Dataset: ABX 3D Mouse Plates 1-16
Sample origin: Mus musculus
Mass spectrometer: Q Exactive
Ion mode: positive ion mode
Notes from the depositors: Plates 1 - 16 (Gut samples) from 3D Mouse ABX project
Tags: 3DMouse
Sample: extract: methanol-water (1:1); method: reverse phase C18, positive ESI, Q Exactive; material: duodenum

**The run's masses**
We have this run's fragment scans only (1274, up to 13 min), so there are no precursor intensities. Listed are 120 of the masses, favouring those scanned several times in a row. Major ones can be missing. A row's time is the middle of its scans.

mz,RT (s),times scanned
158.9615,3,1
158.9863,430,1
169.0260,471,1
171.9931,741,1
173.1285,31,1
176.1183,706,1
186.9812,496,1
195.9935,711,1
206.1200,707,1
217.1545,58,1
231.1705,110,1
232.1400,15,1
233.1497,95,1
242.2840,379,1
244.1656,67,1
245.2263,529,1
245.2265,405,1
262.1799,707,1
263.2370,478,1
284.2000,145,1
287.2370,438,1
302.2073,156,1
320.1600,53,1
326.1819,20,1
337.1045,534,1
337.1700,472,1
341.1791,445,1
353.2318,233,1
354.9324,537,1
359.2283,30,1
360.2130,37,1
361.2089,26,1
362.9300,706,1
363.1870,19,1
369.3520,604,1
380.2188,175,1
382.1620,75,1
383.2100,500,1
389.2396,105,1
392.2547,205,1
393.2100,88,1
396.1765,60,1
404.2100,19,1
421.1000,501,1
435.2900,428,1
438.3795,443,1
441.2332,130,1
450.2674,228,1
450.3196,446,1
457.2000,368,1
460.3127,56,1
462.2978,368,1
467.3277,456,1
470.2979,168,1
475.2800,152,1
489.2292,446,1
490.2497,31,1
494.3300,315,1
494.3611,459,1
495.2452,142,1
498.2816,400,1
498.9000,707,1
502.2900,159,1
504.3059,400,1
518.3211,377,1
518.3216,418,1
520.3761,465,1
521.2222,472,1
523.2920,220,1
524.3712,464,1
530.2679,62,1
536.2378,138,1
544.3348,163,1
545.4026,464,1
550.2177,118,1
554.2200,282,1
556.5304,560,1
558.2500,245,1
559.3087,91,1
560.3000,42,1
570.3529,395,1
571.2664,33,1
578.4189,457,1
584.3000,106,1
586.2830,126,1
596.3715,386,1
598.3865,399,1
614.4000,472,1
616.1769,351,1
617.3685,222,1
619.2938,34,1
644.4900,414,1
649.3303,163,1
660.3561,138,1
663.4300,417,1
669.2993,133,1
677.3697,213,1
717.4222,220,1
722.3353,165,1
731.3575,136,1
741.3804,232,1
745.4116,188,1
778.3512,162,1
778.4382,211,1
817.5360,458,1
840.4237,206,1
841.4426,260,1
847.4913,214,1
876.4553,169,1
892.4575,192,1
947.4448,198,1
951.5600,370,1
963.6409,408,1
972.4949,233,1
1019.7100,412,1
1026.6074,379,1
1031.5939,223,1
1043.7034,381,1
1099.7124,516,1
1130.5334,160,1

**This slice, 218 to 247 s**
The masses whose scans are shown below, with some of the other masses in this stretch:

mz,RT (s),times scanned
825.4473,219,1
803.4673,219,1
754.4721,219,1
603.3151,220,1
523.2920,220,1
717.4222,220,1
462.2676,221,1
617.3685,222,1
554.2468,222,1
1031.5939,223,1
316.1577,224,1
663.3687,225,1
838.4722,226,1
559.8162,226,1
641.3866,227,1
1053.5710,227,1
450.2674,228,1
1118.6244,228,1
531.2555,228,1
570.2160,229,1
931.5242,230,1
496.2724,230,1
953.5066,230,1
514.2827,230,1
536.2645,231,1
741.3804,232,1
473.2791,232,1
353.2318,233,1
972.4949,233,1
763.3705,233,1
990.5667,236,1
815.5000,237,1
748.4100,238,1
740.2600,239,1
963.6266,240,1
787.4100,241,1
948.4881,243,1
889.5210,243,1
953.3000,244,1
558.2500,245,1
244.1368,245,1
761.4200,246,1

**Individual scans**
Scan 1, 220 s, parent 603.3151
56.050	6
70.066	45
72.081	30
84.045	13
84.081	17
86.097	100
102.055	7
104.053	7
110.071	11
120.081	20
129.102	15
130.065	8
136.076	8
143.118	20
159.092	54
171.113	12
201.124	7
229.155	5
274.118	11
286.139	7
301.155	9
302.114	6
Best ion formula, uncertain: C29H43N6O8+. Estimated probability 0.89.
Assigned peaks:
m/z 56.050 C3H6N+
m/z 70.066 C4H8N+
m/z 72.081 C4H10N+
m/z 84.045 C4H6NO+
m/z 84.081 C5H10N+
m/z 86.097 C5H12N+
m/z 102.055 C4H8NO2+
m/z 110.071 C5H8N3+
m/z 120.081 C8H10N+
m/z 130.065 C9H8N+
m/z 136.076 C8H10NO+
m/z 143.118 C7H15N2O+
m/z 159.092 C10H11N2+
m/z 171.113 C8H15N2O2+
m/z 201.124 C9H17N2O3+
m/z 229.155 C11H21N2O3+
m/z 274.118 C14H16N3O3+
m/z 286.139 C12H20N3O5+
m/z 301.155 C17H21N2O3+
m/z 302.114 C15H16N3O4+

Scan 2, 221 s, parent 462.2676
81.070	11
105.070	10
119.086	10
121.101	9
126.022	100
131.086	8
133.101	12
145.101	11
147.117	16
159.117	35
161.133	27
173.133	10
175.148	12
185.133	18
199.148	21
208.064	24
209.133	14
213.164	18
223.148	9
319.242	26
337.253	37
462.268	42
Best ion formula, uncertain: C26H40NO4S+. Estimated probability 0.64.
Assigned peaks:
m/z 81.070 C6H9+
m/z 105.070 C8H9+
m/z 119.086 C9H11+
m/z 121.101 C9H13+
m/z 126.022 C2H8NO3S+
m/z 131.086 C10H11+
m/z 133.101 C10H13+
m/z 145.101 C11H13+
m/z 147.117 C11H15+
m/z 159.117 C12H15+
m/z 161.133 C12H17+
m/z 173.133 C13H17+
m/z 175.148 C13H19+
m/z 185.133 C14H17+
m/z 199.148 C15H19+
m/z 208.064 C7H14NO4S+
m/z 209.133 C16H17+
m/z 213.164 C16H21+
m/z 223.148 C17H19+
m/z 319.242 C24H31+
m/z 337.253 C24H33O+
m/z 462.268 C26H40NO4S+ (precursor)

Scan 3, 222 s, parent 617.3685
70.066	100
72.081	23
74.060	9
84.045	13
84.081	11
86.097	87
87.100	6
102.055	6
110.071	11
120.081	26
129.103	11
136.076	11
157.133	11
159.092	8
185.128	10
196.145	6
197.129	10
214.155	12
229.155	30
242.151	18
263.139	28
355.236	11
C31H49N6O7+; most likely C31H48N6O7 as [M+H]+. No structure assigned. Estimated probability 0.85. Class: Polypeptides.
Assigned peaks:
m/z 70.066 C4H8N+
m/z 72.081 C4H10N+
m/z 74.060 C3H8NO+
m/z 84.045 C4H6NO+
m/z 84.081 C5H10N+
m/z 86.097 C5H12N+
m/z 102.055 C4H8NO2+
m/z 110.071 C5H8N3+
m/z 120.081 C8H10N+
m/z 136.076 C8H10NO+
m/z 157.133 C8H17N2O+
m/z 159.092 C10H11N2+
m/z 185.128 C9H17N2O2+
m/z 196.145 C10H18N3O+
m/z 197.129 C10H17N2O2+
m/z 214.155 C10H20N3O2+
m/z 229.155 C11H21N2O3+
m/z 242.151 C11H20N3O3+
m/z 263.139 C14H19N2O3+

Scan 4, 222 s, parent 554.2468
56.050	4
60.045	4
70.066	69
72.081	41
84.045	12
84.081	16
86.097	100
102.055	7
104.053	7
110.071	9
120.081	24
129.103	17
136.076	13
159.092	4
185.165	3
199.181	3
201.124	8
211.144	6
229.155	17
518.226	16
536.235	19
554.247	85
Losses from the precursor: 2 H2O to 518.226. Low-mass fragments fit 136.076 C8H10NO+, 120.081 C8H10N+, 110.071 C5H8N3+, 102.055 C4H8NO2+, 86.097 C5H12N+, 84.081 C5H10N+, 84.045 C4H6NO+, 72.081 C4H10N+, 70.066 C4H8N+. Possible markers: 120.081 (phenylalanine immonium), 86.097 (leucine or isoleucine immonium), 84.081 (lysine or pipecolate immonium).

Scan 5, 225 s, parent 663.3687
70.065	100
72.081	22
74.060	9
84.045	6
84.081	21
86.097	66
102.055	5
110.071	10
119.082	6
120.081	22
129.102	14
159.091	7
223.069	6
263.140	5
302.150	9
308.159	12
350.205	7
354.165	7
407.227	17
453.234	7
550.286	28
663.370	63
C30H52N6NaO9+; most likely C30H52N6O9 as [M+Na]+. No structure assigned. Another ion of the same compound would help confirm this. Estimated probability 0.73.
Assigned peaks:
m/z 70.065 C4H8N+
m/z 72.081 C4H10N+
m/z 74.060 C3H8NO+
m/z 84.045 C4H6NO+
m/z 84.081 C5H10N+
m/z 86.097 C5H12N+
m/z 102.055 C4H8NO2+
m/z 110.071 C5H8N3+
m/z 119.082 C4H11N2O2+
m/z 120.081 C8H10N+
m/z 159.091 C10H11N2+
m/z 223.069 C8H12N2NaO4+
m/z 263.140 C14H19N2O3+
m/z 302.150 C16H20N3O3+
m/z 308.159 C13H23N3NaO4+
m/z 663.370 C30H52N6NaO9+ (precursor)

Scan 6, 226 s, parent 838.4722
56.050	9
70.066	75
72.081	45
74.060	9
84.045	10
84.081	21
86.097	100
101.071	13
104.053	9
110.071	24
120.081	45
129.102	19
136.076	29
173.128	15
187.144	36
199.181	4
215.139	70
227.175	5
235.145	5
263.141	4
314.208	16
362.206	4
C43H64N7O10+; most likely C43H63N7O10 as [M+H]+. No structure assigned. Estimated probability 0.71.
Assigned peaks:
m/z 56.050 C3H6N+
m/z 70.066 C4H8N+
m/z 72.081 C4H10N+
m/z 74.060 C3H8NO+
m/z 84.045 C4H6NO+
m/z 84.081 C5H10N+
m/z 86.097 C5H12N+
m/z 101.071 C4H9N2O+
m/z 110.071 C5H8N3+
m/z 120.081 C8H10N+
m/z 136.076 C8H10NO+
m/z 173.128 C8H17N2O2+
m/z 187.144 C9H19N2O2+
m/z 215.139 C10H19N2O3+
m/z 227.175 C12H23N2O2+
m/z 235.145 C13H19N2O2+

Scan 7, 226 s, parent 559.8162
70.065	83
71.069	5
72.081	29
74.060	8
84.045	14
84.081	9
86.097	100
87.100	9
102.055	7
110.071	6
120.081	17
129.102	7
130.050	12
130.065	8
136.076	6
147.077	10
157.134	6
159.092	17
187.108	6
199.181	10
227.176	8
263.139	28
Low-mass fragments fit 159.092 C10H11N2+, 157.134 C8H17N2O+, 147.077 C5H11N2O3+, 136.076 C8H10NO+, 130.065 C9H8N+, 130.050 C5H8NO3+, 120.081 C8H10N+, 110.071 C5H8N3+, 102.055 C4H8NO2+, 86.097 C5H12N+, 84.081 C5H10N+, 84.045 C4H6NO+, 74.060 C3H8NO+, 72.081 C4H10N+, 70.065 C4H8N+. Possible markers: 159.092 (tryptophan immonium), 120.081 (phenylalanine immonium), 86.097 (leucine or isoleucine immonium).

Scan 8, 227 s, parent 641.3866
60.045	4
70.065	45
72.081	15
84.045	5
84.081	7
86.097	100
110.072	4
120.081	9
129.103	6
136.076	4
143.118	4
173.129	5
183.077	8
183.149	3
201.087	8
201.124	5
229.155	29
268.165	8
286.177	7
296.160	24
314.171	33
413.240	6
Elutes with scan 5, and the two masses fit one molecule, C30H52N6O9, as [M+Na]+ there and [M+H]+ here. That would make the ion C30H53N6O9+.
Assigned peaks:
m/z 60.045 C2H6NO+
m/z 70.065 C4H8N+
m/z 72.081 C4H10N+
m/z 84.045 C4H6NO+
m/z 84.081 C5H10N+
m/z 86.097 C5H12N+
m/z 110.072 C5H8N3+
m/z 120.081 C8H10N+
m/z 173.129 C8H17N2O2+
m/z 183.077 C8H11N2O3+
m/z 201.087 C8H13N2O4+
m/z 201.124 C9H17N2O3+
m/z 229.155 C11H21N2O3+
m/z 268.165 C13H22N3O3+
m/z 286.177 C13H24N3O4+
m/z 296.160 C14H22N3O4+
m/z 314.171 C14H24N3O5+
m/z 413.240 C19H33N4O6+

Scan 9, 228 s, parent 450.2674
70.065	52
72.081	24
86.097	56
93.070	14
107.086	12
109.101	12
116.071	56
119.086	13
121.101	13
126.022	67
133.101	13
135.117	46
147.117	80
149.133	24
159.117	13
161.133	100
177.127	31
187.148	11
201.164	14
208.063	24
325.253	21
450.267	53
Tentatively CC(CC(=O)NCCS(=O)(=O)O)C1CCC2C3C(O)CC4CC(O)CCC4(C)C3CCC12C or a related isomer (C25H43NO6S, [M+H-2H2O]+). Estimated probability 0.66. Class: Steroids and steroid derivatives.
Assigned peaks:
m/z 70.065 C4H8N+
m/z 72.081 C4H10N+
m/z 86.097 C5H12N+
m/z 93.070 C7H9+
m/z 107.086 C8H11+
m/z 109.101 C8H13+
m/z 116.071 C5H10NO2+
m/z 119.086 C9H11+
m/z 121.101 C9H13+
m/z 126.022 C2H8NO3S+
m/z 133.101 C10H13+
m/z 135.117 C10H15+
m/z 147.117 C11H15+
m/z 149.133 C11H17+
m/z 159.117 C12H15+
m/z 161.133 C12H17+
m/z 177.127 C12H17O+
m/z 187.148 C14H19+
m/z 201.164 C15H21+
m/z 208.063 C7H14NO4S+
m/z 325.253 C23H33O+
m/z 450.267 C25H40NO4S+ (precursor)

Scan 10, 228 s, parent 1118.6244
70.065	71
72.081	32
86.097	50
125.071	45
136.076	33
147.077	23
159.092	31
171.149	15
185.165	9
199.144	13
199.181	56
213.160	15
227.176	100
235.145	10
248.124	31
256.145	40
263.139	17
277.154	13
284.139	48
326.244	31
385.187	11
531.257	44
Best ion formula, uncertain: C56H84N11O13+. Estimated probability 0.77. Class: Polypeptides.
Assigned peaks:
m/z 70.065 C4H8N+
m/z 72.081 C4H10N+
m/z 86.097 C5H12N+
m/z 125.071 C6H9N2O+
m/z 136.076 C8H10NO+
m/z 147.077 C5H11N2O3+
m/z 159.092 C10H11N2+
m/z 171.149 C9H19N2O+
m/z 185.165 C10H21N2O+
m/z 199.144 C10H19N2O2+
m/z 199.181 C11H23N2O+
m/z 213.160 C11H21N2O2+
m/z 227.176 C12H23N2O2+
m/z 235.145 C13H19N2O2+
m/z 248.124 C9H18N3O5+
m/z 256.145 C15H18N3O+
m/z 263.139 C14H19N2O3+
m/z 277.154 C15H21N2O3+
m/z 284.139 C16H18N3O2+
m/z 326.244 C17H32N3O3+

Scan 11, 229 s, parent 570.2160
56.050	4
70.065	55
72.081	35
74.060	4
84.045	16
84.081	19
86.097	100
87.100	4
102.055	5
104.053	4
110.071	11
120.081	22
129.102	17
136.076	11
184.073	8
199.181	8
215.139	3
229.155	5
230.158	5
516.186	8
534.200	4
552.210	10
Low-mass fragments fit 136.076 C8H10NO+, 120.081 C8H10N+, 110.071 C5H8N3+, 86.097 C5H12N+, 84.081 C5H10N+, 84.045 C4H6NO+, 72.081 C4H10N+, 70.065 C4H8N+. Possible markers: 120.081 (phenylalanine immonium), 84.081 (lysine or pipecolate immonium), 84.045 (glutamate or glutamine fragment).

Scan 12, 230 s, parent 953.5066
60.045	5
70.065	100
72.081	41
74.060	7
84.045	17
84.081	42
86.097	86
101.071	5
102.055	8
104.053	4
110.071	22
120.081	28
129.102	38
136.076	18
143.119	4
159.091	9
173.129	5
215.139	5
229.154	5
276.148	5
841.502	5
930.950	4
C44H70N10NaO12+; most likely C44H70N10O12 as [M+Na]+. No structure assigned. Another ion of the same compound would help confirm this. Estimated probability 0.73.
Assigned peaks:
m/z 60.045 C2H6NO+
m/z 70.065 C4H8N+
m/z 72.081 C4H10N+
m/z 74.060 C3H8NO+
m/z 84.045 C4H6NO+
m/z 84.081 C5H10N+
m/z 86.097 C5H12N+
m/z 101.071 C4H9N2O+
m/z 102.055 C4H8NO2+
m/z 110.071 C5H8N3+
m/z 120.081 C8H10N+
m/z 136.076 C8H10NO+
m/z 143.119 C7H15N2O+
m/z 159.091 C10H11N2+
m/z 173.129 C8H17N2O2+
m/z 215.139 C10H19N2O3+
m/z 276.148 C16H19N3Na+

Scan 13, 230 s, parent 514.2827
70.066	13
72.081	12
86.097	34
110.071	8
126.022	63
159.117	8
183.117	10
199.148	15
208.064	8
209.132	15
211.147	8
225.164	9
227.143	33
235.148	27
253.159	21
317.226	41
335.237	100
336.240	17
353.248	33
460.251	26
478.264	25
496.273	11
[M+H]+ of C26H43NO7S; best candidate, uncertain: 7-oxo-taurodeoxycholate, CC(CCC(=O)NCCS(=O)(=O)O)C1CCC2C3C(=O)CC4CC(O)CCC4(C)C3CC(O)C12C. Estimated probability 0.54. Class: Steroids and steroid derivatives.
Structure candidates for C26H43NO7S [M+H]+, most likely first:
7-oxo-taurodeoxycholate, CC(CCC(=O)NCCS(=O)(=O)O)C1CCC2C3C(=O)CC4CC(O)CCC4(C)C3CC(O)C12C 54%
something else 46%
Assigned peaks:
m/z 70.066 C4H8N+
m/z 72.081 C4H10N+
m/z 86.097 C5H12N+
m/z 126.022 C2H8NO3S+
m/z 159.117 C12H15+
m/z 183.117 C14H15+
m/z 199.148 C15H19+
m/z 208.064 C7H14NO4S+
m/z 209.132 C16H17+
m/z 211.147 C16H19+
m/z 225.164 C17H21+
m/z 227.143 C16H19O+
m/z 235.148 C18H19+
m/z 253.159 C18H21O+
m/z 317.226 C24H29+
m/z 335.237 C24H31O+
m/z 353.248 C24H33O2+
m/z 460.251 C26H38NO4S+ loss of 3 H2O
m/z 478.264 C26H40NO5S+ loss of 2 H2O
m/z 496.273 C26H42NO6S+ loss of H2O

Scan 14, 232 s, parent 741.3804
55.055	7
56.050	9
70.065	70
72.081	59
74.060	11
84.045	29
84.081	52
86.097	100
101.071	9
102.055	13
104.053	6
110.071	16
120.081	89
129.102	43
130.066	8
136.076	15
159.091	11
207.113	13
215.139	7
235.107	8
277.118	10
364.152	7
Best ion formula, uncertain: C35H54N6NaO10+. Another ion of the same compound would help confirm this. Estimated probability 0.62.
Assigned peaks:
m/z 55.055 C4H7+
m/z 56.050 C3H6N+
m/z 70.065 C4H8N+
m/z 72.081 C4H10N+
m/z 74.060 C3H8NO+
m/z 84.045 C4H6NO+
m/z 84.081 C5H10N+
m/z 86.097 C5H12N+
m/z 101.071 C4H9N2O+
m/z 102.055 C4H8NO2+
m/z 110.071 C5H8N3+
m/z 120.081 C8H10N+
m/z 130.066 C9H8N+
m/z 136.076 C8H10NO+
m/z 159.091 C10H11N2+
m/z 207.113 C11H15N2O2+
m/z 215.139 C10H19N2O3+
m/z 235.107 C12H15N2O3+

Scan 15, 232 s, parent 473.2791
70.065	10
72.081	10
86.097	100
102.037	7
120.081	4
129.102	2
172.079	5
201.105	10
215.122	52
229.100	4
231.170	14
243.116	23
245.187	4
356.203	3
Formula candidates: C22H41N4O5S+ 0.24. Low-mass fragments fit 86.097 C5H12N+, 72.081 C4H10N+, 70.065 C4H8N+. Possible markers: 86.097 (leucine or isoleucine immonium).

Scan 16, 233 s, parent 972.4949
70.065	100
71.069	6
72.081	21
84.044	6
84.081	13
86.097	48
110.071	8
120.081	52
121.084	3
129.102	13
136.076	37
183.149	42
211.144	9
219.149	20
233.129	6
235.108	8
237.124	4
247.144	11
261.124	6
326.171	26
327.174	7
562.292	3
Best ion formula, uncertain: C50H67N8O12+. The selected precursor is its M+1 isotope peak. Estimated probability 0.62.

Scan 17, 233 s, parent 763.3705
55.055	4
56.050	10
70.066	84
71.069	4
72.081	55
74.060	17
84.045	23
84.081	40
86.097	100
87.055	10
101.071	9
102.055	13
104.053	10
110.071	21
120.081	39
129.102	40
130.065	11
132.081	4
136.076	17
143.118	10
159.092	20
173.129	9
Low-mass fragments fit 173.129 C8H17N2O2+, 159.092 C10H11N2+, 143.118 C7H15N2O+, 136.076 C8H10NO+, 130.065 C9H8N+, 120.081 C8H10N+, 110.071 C5H8N3+, 102.055 C4H8NO2+, 101.071 C4H9N2O+, 87.055 C3H7N2O+, 86.097 C5H12N+, 84.081 C5H10N+, 84.045 C4H6NO+, 74.060 C3H8NO+, 72.081 C4H10N+, 70.066 C4H8N+, 56.050 C3H6N+. Possible markers: 159.092 (tryptophan immonium), 136.076 (tyrosine immonium), 120.081 (phenylalanine immonium).

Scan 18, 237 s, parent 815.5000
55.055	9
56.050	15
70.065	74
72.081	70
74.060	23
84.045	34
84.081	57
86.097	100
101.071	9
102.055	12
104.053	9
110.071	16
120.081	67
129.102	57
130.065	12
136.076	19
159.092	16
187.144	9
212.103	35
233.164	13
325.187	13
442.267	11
Low-mass fragments fit 159.092 C10H11N2+, 136.076 C8H10NO+, 130.065 C9H8N+, 120.081 C8H10N+, 110.071 C5H8N3+, 102.055 C4H8NO2+, 101.071 C4H9N2O+, 86.097 C5H12N+, 84.081 C5H10N+, 84.045 C4H6NO+, 74.060 C3H8NO+, 72.081 C4H10N+, 70.065 C4H8N+, 56.050 C3H6N+, 55.055 C4H7+. Possible markers: 159.092 (tryptophan immonium), 136.076 (tyrosine immonium), 120.081 (phenylalanine immonium).

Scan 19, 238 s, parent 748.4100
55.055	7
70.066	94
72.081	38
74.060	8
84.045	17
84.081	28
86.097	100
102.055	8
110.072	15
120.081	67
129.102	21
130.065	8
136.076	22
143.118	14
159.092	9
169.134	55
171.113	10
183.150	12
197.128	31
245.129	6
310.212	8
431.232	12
Low-mass fragments fit 171.113 C8H15N2O2+, 169.134 C9H17N2O+, 159.092 C10H11N2+, 143.118 C7H15N2O+, 136.076 C8H10NO+, 130.065 C9H8N+, 120.081 C8H10N+, 110.072 C5H8N3+, 102.055 C4H8NO2+, 86.097 C5H12N+, 84.081 C5H10N+, 84.045 C4H6NO+, 74.060 C3H8NO+, 72.081 C4H10N+, 70.066 C4H8N+, 55.055 C4H7+. Possible markers: 136.076 (tyrosine immonium), 120.081 (phenylalanine immonium), 110.072 (histidine immonium).

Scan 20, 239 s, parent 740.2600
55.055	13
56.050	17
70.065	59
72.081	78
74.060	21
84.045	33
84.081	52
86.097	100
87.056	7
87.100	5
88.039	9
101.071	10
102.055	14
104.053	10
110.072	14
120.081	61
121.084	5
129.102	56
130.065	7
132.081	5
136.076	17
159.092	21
Formula candidates: C43H38N3O9+ 0.11. Low-mass fragments fit 159.092 C10H11N2+, 136.076 C8H10NO+, 132.081 C9H10N+, 130.065 C9H8N+, 120.081 C8H10N+, 110.072 C5H8N3+, 102.055 C4H8NO2+, 101.071 C4H9N2O+, 88.039 C3H6NO2+, 87.056 C3H7N2O+, 86.097 C5H12N+, 84.081 C5H10N+, 84.045 C4H6NO+, 74.060 C3H8NO+, 72.081 C4H10N+, 70.065 C4H8N+, 56.050 C3H6N+, 55.055 C4H7+. Possible markers: 159.092 (tryptophan immonium), 136.076 (tyrosine immonium), 120.081 (phenylalanine immonium).

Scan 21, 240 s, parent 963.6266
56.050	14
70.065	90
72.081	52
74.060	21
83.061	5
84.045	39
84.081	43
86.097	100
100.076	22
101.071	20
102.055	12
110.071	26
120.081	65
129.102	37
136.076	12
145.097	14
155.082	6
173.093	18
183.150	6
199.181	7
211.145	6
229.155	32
Low-mass fragments fit 173.093 C7H13N2O3+, 155.082 C7H11N2O2+, 145.097 C6H13N2O2+, 136.076 C8H10NO+, 120.081 C8H10N+, 110.071 C5H8N3+, 102.055 C4H8NO2+, 101.071 C4H9N2O+, 100.076 C5H10NO+, 86.097 C5H12N+, 84.081 C5H10N+, 84.045 C4H6NO+, 83.061 C4H7N2+, 74.060 C3H8NO+, 72.081 C4H10N+, 70.065 C4H8N+, 56.050 C3H6N+. Possible markers: 120.081 (phenylalanine immonium), 110.071 (histidine immonium), 86.097 (leucine or isoleucine immonium).

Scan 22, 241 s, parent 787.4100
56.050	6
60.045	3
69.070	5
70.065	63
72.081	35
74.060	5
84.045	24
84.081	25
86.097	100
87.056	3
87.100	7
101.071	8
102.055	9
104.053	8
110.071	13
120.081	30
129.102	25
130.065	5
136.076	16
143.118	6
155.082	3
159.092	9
Best ion formula, uncertain: C41H55N8O8+. Another ion of the same compound would help confirm this. Estimated probability 0.59.
Assigned peaks:
m/z 56.050 C3H6N+
m/z 69.070 C5H9+
m/z 70.065 C4H8N+
m/z 72.081 C4H10N+
m/z 74.060 C3H8NO+
m/z 84.045 C4H6NO+
m/z 84.081 C5H10N+
m/z 86.097 C5H12N+
m/z 101.071 C4H9N2O+
m/z 102.055 C4H8NO2+
m/z 110.071 C5H8N3+
m/z 120.081 C8H10N+
m/z 130.065 C9H8N+
m/z 136.076 C8H10NO+
m/z 143.118 C7H15N2O+
m/z 159.092 C10H11N2+

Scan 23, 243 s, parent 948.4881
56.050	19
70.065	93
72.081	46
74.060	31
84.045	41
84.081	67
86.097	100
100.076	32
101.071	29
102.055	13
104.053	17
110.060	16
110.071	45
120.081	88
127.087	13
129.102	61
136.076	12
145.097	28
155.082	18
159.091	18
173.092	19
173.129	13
Low-mass fragments fit 173.129 C8H17N2O2+, 173.092 C7H13N2O3+, 159.091 C10H11N2+, 155.082 C7H11N2O2+, 145.097 C6H13N2O2+, 127.087 C6H11N2O+, 120.081 C8H10N+, 110.071 C5H8N3+, 110.060 C6H8NO+, 102.055 C4H8NO2+, 101.071 C4H9N2O+, 100.076 C5H10NO+, 86.097 C5H12N+, 84.081 C5H10N+, 84.045 C4H6NO+, 74.060 C3H8NO+, 72.081 C4H10N+, 70.065 C4H8N+, 56.050 C3H6N+. Possible markers: 159.091 (tryptophan immonium), 120.081 (phenylalanine immonium), 110.071 (histidine immonium).

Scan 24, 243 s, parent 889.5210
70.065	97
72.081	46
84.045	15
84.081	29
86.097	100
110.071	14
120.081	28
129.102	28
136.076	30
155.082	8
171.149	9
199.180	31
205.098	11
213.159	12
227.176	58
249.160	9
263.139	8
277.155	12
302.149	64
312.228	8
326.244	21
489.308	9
Tentatively CC(C)CC(N)C(=O)NC(CC(C)C)C(=O)NC(C(=O)NC(C(=O)NC(Cc1ccc(O)cc1)C(=O)N1CCCC1C(=O)NC(Cc1c[nH]c2ccccc12)C(=O)O)C(C)C)C(C)C or a related isomer (C47H68N8O9, [M+H]+). Estimated probability 0.63.
Assigned peaks:
m/z 70.065 C4H8N+
m/z 72.081 C4H10N+
m/z 84.045 C4H6NO+
m/z 84.081 C5H10N+
m/z 86.097 C5H12N+
m/z 110.071 C5H8N3+
m/z 120.081 C8H10N+
m/z 136.076 C8H10NO+
m/z 155.082 C7H11N2O2+
m/z 171.149 C9H19N2O+
m/z 199.180 C11H23N2O+
m/z 205.098 C11H13N2O2+
m/z 213.159 C11H21N2O2+
m/z 227.176 C12H23N2O2+
m/z 249.160 C14H21N2O2+
m/z 263.139 C14H19N2O3+
m/z 277.155 C15H21N2O3+
m/z 302.149 C16H20N3O3+
m/z 312.228 C16H30N3O3+
m/z 326.244 C17H32N3O3+

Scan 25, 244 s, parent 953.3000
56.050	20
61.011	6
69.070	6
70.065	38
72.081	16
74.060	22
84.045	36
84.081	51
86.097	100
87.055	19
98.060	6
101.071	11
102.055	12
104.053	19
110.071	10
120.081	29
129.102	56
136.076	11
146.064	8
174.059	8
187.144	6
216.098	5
Low-mass fragments fit 136.076 C8H10NO+, 120.081 C8H10N+, 110.071 C5H8N3+, 102.055 C4H8NO2+, 101.071 C4H9N2O+, 98.060 C5H8NO+, 87.055 C3H7N2O+, 86.097 C5H12N+, 84.081 C5H10N+, 84.045 C4H6NO+, 74.060 C3H8NO+, 72.081 C4H10N+, 70.065 C4H8N+, 69.070 C5H9+, 56.050 C3H6N+. Possible markers: 120.081 (phenylalanine immonium), 86.097 (leucine or isoleucine immonium), 84.081 (lysine or pipecolate immonium).

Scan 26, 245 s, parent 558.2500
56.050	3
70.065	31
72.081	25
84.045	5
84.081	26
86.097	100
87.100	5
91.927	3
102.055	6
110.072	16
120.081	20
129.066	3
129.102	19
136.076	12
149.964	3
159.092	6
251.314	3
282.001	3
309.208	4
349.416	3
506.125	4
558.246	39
Formula candidates: C21H40N3O14+ 0.28. Low-mass fragments fit 159.092 C10H11N2+, 136.076 C8H10NO+, 120.081 C8H10N+, 102.055 C4H8NO2+, 86.097 C5H12N+, 84.081 C5H10N+, 72.081 C4H10N+, 70.065 C4H8N+. Possible markers: 120.081 (phenylalanine immonium), 86.097 (leucine or isoleucine immonium), 84.081 (lysine or pipecolate immonium).

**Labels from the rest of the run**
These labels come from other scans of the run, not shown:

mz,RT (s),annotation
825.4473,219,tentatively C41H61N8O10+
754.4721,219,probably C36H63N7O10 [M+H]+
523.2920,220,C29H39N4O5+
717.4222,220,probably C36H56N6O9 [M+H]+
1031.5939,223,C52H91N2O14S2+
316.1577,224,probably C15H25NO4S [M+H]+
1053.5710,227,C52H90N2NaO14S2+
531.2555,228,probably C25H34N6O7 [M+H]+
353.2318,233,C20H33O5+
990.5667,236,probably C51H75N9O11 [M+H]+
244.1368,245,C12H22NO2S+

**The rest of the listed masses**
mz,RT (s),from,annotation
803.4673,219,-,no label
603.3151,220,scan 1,tentatively C29H43N6O8+
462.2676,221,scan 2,tentatively C26H40NO4S+
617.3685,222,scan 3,probably C31H48N6O7 [M+H]+
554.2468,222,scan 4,no label
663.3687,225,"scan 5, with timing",probably [M+Na]+ of the molecule that gives 641.3866 (C30H52N6O9)
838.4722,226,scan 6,probably C43H63N7O10 [M+H]+
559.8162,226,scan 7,no label
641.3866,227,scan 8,probably C30H52N6O9 [M+H]+
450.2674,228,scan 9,"tentatively CC(CC(=O)NCCS(=O)(=O)O)C1CCC2C3C(O)CC4CC(O)CCC4(C)C3CCC12C or an isomer, C25H43NO6S [M+H-2H2O]+"
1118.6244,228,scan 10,tentatively C56H84N11O13+
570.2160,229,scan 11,no label
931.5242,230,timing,probably [M+H]+ of the molecule that gives 953.5066 (C44H70N10O12)
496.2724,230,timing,probably [M+H-H2O]+ of the molecule that gives 514.2827 (tentatively 7-oxo-taurodeoxycholate)
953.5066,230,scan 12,probably C44H70N10O12 [M+Na]+
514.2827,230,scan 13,"tentatively 7-oxo-taurodeoxycholate, C26H43NO7S [M+H]+"
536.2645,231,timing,probably [M+Na]+ of the molecule that gives 514.2827 (tentatively 7-oxo-taurodeoxycholate)
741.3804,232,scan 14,tentatively C35H54N6NaO10+
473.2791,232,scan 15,no label
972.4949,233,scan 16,perhaps an isotope peak of C50H67N8O12+
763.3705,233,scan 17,no label
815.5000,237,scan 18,no label
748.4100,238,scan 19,no label
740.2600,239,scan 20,no label
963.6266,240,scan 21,no label
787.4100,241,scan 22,tentatively C41H55N8O8+
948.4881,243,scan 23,no label
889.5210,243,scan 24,"tentatively CC(C)CC(N)C(=O)NC(CC(C)C)C(=O)NC(C(=O)NC(C(=O)NC(Cc1ccc(O)cc1)C(=O)N1CCCC1C(=O)NC(Cc1c[nH]c2ccccc12)C(=O)O)C(C)C)C(C)C or an isomer, C47H68N8O9 [M+H]+"
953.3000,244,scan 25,no label
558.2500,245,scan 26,no label
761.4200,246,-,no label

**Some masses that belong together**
- At 227 s, 2 masses probably come from one molecule, C30H52N6O9: 641.3866 [M+H]+ and 663.3687 [M+Na]+.
- At 230 s, 2 masses probably come from one molecule, C44H70N10O12: 953.5066 [M+Na]+ and 931.5242 [M+H]+.
- At 230 s, 3 masses probably come from one molecule, tentatively 7-oxo-taurodeoxycholate (C26H43NO7S): 514.2827 [M+H]+, 536.2645 [M+Na]+ and 496.2724 [M+H-H2O]+.